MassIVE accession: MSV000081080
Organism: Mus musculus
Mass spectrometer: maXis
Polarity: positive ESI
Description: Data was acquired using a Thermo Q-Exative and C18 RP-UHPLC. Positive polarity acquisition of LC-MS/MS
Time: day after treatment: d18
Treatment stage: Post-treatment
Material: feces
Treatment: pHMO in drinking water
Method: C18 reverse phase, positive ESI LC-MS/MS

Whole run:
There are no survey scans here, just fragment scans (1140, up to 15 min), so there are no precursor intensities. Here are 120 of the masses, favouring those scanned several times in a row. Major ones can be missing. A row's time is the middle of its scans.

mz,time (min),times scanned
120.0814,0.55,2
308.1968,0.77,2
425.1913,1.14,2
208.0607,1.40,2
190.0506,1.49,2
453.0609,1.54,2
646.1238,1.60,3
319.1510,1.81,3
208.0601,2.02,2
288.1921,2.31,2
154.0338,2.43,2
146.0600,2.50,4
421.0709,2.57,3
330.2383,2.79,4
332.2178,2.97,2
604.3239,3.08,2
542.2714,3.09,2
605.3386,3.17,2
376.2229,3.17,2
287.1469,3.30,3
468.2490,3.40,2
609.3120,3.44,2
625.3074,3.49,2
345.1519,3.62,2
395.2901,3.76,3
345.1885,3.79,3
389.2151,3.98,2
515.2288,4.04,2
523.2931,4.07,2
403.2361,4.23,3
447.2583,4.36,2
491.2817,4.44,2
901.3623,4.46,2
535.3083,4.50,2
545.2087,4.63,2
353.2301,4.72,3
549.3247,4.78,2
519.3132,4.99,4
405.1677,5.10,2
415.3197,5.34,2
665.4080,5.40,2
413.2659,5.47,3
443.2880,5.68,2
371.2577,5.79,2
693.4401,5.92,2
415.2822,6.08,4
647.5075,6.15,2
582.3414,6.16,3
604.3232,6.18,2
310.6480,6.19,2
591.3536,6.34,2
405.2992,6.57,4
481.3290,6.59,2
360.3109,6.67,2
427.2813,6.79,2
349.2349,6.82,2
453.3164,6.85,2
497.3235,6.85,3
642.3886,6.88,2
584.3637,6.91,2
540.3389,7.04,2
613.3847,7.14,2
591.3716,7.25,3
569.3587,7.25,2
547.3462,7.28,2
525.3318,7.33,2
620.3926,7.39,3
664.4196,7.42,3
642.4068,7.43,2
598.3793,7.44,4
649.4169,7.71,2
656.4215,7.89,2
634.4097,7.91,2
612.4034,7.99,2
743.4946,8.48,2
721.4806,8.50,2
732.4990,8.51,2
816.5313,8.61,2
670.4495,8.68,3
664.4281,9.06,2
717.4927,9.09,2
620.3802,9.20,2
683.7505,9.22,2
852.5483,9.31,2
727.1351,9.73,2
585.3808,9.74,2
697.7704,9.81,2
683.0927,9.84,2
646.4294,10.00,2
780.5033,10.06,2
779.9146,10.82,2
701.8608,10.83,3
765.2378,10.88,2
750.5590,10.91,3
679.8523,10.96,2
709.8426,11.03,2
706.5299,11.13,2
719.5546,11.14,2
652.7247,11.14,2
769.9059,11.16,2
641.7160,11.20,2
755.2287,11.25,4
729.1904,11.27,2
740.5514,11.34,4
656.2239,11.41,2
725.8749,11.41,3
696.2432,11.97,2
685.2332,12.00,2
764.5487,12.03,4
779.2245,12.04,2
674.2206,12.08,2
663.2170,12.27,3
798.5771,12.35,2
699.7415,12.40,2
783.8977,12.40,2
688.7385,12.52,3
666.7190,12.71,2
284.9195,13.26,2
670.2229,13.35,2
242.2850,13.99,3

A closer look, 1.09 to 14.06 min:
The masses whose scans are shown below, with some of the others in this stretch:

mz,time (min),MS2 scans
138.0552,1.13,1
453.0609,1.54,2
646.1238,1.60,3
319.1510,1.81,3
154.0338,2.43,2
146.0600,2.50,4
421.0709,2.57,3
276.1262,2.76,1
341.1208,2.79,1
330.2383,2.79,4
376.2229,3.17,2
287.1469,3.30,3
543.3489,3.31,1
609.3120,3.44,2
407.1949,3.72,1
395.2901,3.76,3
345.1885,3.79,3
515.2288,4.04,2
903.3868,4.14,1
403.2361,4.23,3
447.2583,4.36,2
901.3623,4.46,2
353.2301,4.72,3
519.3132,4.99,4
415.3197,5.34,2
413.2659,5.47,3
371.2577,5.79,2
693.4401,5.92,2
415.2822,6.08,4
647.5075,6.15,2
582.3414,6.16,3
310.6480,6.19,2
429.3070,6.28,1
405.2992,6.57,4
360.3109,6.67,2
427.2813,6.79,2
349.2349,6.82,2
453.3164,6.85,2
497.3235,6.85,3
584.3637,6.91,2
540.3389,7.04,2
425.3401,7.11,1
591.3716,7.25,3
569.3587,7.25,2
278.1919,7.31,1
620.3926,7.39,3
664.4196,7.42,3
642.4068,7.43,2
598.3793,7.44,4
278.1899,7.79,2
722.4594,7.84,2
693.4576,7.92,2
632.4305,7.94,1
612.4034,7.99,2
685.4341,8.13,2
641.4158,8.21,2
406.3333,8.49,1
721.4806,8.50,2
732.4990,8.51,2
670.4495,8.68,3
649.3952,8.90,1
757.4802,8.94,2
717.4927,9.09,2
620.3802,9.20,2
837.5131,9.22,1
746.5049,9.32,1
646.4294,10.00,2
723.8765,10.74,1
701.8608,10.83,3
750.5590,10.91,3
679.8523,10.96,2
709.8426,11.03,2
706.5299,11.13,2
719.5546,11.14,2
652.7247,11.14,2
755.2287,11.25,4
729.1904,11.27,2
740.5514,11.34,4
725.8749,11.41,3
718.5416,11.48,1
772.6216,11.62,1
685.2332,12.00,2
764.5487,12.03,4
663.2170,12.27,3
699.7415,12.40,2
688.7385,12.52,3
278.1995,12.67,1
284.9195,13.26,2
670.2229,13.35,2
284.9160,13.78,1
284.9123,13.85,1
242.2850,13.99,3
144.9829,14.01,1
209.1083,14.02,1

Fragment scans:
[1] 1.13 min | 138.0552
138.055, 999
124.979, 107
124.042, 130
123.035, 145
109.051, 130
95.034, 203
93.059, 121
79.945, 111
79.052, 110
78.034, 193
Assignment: Best ion formula, uncertain: C7H8NO2+.

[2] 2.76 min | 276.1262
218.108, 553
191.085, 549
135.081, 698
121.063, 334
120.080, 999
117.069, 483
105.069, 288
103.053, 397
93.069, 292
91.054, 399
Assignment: Small ions: 120.080 C8H10N+, 117.069 C9H9+, 93.069 C7H9+, 91.054 C7H7+. Possible markers: 120.080 (phenylalanine immonium), 91.054 (benzyl or tropylium). No confident formula. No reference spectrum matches.

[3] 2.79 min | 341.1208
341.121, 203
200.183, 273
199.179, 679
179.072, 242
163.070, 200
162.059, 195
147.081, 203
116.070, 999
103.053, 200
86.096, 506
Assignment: Small ions: 116.070 C5H10NO2+, 86.096 C5H12N+. Possible markers: 86.096 (leucine or isoleucine immonium). No confident formula. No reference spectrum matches.

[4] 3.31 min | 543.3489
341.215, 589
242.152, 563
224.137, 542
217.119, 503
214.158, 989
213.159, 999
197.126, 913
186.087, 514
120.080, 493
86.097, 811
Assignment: Ion C25H47N6O7+, likely [M+H]+ of C25H46N6O7; structure open. This scan alone may not settle the call.
Peak assignments:
  86.097 C5H12N+
  120.080 C8H10N+
  186.087 C7H12N3O3+
  213.159 C11H21N2O2+
  214.158 C15H20N+

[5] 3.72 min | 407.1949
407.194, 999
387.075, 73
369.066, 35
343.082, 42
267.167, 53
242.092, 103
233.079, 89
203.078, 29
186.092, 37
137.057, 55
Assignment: Best ion formula, uncertain: C22H28N2NaO4+. This scan alone may not settle the call.
Peak assignments:
  137.057 C6H10NaO2+
  186.092 C12H12NO+
  203.078 C9H12N2NaO2+
  242.092 C16H13NNa+
  407.194 precursor

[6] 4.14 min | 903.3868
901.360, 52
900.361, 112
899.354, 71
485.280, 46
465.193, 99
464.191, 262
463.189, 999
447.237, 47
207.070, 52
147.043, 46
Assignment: [2M+Na]+ of C24H28N2O6; a weak lead is Diferuloyl putrescine, COc1cc(C=CC(=O)NCCCCNC(=O)C=Cc2ccc(O)c(OC)c2)ccc1O or something close to it. This ion alone may not settle the call.
Peak assignments:
  147.043 C9H7O2+

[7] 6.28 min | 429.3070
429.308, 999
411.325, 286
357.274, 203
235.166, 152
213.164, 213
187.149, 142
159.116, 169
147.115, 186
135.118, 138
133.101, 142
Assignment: Small ions: 133.101 C10H13+. No confident formula. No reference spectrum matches.

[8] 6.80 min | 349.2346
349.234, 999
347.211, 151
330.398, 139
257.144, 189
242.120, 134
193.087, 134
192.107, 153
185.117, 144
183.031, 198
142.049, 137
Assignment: Best ion formula, uncertain: C19H34NaO4+. This ion alone may not settle the call. Much of the strong signal is not assigned to this ion.

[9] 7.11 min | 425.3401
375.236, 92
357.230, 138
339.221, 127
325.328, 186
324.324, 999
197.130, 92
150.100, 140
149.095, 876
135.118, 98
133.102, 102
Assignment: Best ion formula, uncertain: C29H45O2+. Much of the strong signal is not assigned to this ion.

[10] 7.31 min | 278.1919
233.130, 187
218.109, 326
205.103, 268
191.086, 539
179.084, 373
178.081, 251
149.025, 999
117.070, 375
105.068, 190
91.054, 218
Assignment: Composition C20H24N+; not identified further.

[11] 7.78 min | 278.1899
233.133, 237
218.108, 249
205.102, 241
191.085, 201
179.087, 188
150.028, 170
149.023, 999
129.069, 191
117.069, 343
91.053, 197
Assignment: Composition C20H24N+; not identified further. Much of the strong signal is not assigned to this ion.

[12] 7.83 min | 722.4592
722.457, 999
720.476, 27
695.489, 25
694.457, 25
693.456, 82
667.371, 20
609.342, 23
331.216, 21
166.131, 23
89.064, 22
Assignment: No confident formula. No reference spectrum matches.

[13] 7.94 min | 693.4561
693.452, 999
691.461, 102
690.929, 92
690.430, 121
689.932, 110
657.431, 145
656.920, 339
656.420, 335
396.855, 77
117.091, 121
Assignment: Mass differences fit 2 H2O to 657.431. Small ions: 117.091 C6H13O2+. No confident formula. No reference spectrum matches.

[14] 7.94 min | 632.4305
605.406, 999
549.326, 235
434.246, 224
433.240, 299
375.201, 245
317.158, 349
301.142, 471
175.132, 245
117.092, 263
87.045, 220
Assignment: Small ions: 117.092 C6H13O2+, 87.045 C4H7O2+. No confident formula. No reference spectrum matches.

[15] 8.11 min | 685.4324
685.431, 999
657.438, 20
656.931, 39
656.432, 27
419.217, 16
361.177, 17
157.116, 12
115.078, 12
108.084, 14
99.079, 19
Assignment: Mass differences fit CO to 657.438. No confident formula. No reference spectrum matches.

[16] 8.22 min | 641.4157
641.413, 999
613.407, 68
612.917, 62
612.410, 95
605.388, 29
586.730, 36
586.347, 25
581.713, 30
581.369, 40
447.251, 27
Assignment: No confident formula. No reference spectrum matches.

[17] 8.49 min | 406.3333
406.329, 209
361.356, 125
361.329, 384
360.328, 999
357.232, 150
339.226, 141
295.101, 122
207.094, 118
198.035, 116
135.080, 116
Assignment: Best ion formula, uncertain: C25H44NO3+. Much of the strong signal is not assigned to this ion.

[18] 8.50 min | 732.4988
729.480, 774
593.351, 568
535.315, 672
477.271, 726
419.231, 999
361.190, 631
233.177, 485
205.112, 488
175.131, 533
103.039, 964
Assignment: Small ions: 103.039 C4H7O3+. No confident formula. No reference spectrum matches.

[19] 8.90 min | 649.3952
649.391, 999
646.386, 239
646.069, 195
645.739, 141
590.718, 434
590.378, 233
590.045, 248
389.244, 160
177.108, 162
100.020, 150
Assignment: No confident formula. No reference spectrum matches.

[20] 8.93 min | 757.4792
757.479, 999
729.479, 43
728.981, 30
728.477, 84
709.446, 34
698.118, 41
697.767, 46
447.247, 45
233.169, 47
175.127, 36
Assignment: Mass differences fit CO to 729.479. No confident formula. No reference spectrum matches.

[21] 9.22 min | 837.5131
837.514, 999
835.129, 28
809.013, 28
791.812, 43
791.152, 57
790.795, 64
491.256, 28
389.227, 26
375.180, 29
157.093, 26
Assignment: No confident formula. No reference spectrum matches.

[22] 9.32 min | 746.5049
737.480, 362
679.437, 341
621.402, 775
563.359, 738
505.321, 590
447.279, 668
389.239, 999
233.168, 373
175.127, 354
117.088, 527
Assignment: No confident formula. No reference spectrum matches.

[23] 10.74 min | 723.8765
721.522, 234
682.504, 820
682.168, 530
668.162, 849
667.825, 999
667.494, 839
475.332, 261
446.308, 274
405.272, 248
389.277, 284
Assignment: No confident formula. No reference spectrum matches.

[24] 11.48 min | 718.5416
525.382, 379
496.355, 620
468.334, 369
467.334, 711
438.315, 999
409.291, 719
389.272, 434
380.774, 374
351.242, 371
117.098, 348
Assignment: Best ion formula, uncertain: C39H77NO8P+. This scan alone may not settle the call.

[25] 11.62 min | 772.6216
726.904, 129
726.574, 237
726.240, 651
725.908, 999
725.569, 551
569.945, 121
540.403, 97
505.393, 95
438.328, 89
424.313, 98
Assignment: Best ion formula, uncertain: C44H87NO7P+. Much of the strong signal is not assigned to this ion.

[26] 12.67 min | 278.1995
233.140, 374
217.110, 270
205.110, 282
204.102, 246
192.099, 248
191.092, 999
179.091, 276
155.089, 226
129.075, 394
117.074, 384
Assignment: Mass differences fit C2H7N to 233.140. No confident formula. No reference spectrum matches.

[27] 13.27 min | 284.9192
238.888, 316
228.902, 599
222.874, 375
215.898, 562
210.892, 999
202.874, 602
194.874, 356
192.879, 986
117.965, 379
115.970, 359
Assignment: Likely inorganic or metal-containing ion. This scan alone may not settle the call.

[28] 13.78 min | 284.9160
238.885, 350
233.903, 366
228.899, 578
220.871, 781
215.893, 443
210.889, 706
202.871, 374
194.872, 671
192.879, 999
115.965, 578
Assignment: Likely inorganic or metal-containing ion. This scan alone may not settle the call.

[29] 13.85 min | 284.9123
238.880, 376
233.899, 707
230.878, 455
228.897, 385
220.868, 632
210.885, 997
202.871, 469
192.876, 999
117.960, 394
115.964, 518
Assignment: Likely inorganic or metal-containing ion. This scan alone may not settle the call.

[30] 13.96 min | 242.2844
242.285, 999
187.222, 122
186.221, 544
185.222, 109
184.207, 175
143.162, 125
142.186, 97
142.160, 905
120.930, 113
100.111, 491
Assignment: Composition C16H36N+; not identified further. This scan alone may not settle the call.

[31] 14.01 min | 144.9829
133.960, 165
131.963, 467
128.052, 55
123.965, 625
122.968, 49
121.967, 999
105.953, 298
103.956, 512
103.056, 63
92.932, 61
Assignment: Likely inorganic or metal-containing ion.

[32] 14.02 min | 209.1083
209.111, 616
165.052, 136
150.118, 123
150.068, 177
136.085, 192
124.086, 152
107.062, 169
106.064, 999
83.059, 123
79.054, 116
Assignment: Small ions: 79.054 C6H7+. Candidate ion formulas, none certain: C14H13N2+ 0.15. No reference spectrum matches.

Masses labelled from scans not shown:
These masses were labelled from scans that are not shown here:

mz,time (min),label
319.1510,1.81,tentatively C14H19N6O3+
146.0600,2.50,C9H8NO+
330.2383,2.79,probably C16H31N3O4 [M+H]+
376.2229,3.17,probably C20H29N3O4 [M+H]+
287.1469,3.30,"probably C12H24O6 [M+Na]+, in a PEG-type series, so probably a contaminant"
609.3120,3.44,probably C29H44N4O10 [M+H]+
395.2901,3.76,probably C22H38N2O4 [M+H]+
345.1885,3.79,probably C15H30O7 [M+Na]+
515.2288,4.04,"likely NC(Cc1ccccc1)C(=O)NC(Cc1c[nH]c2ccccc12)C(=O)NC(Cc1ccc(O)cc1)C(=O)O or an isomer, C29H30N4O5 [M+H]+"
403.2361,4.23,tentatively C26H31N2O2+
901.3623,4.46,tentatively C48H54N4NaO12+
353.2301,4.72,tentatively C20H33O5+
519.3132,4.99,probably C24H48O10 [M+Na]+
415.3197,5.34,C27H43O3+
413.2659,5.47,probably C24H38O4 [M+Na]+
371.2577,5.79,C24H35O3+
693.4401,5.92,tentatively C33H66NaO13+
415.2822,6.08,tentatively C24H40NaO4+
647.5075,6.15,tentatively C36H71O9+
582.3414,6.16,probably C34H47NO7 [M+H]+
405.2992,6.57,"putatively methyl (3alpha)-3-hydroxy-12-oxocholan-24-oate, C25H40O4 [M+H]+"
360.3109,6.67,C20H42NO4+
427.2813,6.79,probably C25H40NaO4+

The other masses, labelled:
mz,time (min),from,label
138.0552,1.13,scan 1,tentatively C7H8NO2+
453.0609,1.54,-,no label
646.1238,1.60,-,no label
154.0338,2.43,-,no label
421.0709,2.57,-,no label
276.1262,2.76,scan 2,no label
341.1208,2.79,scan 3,no label
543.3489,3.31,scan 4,probably C25H46N6O7 [M+H]+
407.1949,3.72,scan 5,tentatively C22H28N2NaO4+
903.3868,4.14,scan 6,"tentatively Diferuloyl putrescine or an isomer, C24H28N2O6 [2M+Na]+"
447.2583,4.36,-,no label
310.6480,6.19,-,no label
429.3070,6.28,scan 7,no label
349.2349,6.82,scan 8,tentatively C19H34NaO4+ (the spectrum may be mixed)
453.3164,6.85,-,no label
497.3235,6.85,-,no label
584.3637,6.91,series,"likely a PEG-type polymer or detergent, one of a series 44.026 Da apart in neutral mass"
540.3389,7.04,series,"likely a PEG-type polymer or detergent, one of a series 44.026 Da apart in neutral mass"
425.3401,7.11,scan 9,tentatively C29H45O2+ (the spectrum may be mixed)
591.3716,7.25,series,"likely a PEG-type polymer or detergent, one of a series 44.026 Da apart in neutral mass"
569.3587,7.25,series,"likely a PEG-type polymer or detergent, one of a series 44.026 Da apart in neutral mass"
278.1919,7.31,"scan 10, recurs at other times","probably C20H24N+ (perhaps background, or a peak's tail)"
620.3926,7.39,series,"likely a PEG-type polymer or detergent, one of a series 44.026 Da apart in neutral mass"
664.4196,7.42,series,"likely a PEG-type polymer or detergent, one of a series 44.026 Da apart in neutral mass"
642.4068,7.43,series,"likely a PEG-type polymer or detergent, one of a series 44.026 Da apart in neutral mass"
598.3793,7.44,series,"likely a PEG-type polymer or detergent, one of a series 44.026 Da apart in neutral mass"
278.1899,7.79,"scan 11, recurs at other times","probably C20H24N+ (the spectrum may be mixed) (perhaps background, or a peak's tail)"
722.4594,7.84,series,"likely a PEG-type polymer or detergent, one of a series 44.026 Da apart in neutral mass"
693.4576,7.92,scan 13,no label
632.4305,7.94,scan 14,no label
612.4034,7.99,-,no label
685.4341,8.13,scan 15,no label
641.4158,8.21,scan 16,no label
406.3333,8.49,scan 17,tentatively C25H44NO3+ (the spectrum may be mixed)
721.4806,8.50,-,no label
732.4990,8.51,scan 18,no label
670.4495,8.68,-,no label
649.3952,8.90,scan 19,no label
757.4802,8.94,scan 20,no label
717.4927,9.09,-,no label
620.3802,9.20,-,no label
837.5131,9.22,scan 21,no label
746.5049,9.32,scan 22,no label
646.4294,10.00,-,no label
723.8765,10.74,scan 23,no label
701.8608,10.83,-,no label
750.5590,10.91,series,"likely a PEG-type polymer or detergent, one of a series 44.026 Da apart in neutral mass"
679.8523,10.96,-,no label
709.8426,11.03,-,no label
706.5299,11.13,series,"likely a PEG-type polymer or detergent, one of a series 44.026 Da apart in neutral mass"
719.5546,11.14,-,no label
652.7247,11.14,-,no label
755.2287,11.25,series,"likely a PEG-type polymer or detergent, one of a series 44.026 Da apart in neutral mass"
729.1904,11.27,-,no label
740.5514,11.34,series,"likely a PEG-type polymer or detergent, one of a series 44.026 Da apart in neutral mass"
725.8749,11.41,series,"likely a PEG-type polymer or detergent, one of a series 44.026 Da apart in neutral mass"
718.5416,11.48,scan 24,tentatively C39H77NO8P+
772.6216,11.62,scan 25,tentatively C44H87NO7P+ (the spectrum may be mixed)
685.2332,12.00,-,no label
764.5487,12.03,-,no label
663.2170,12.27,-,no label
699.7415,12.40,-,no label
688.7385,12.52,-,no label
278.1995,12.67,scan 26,no label
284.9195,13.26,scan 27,probably an inorganic or metal-containing ion
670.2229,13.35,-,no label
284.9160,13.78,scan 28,probably an inorganic or metal-containing ion
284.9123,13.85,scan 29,probably an inorganic or metal-containing ion
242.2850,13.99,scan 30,probably C16H36N+
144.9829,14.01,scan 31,probably an inorganic or metal-containing ion
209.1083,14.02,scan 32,no label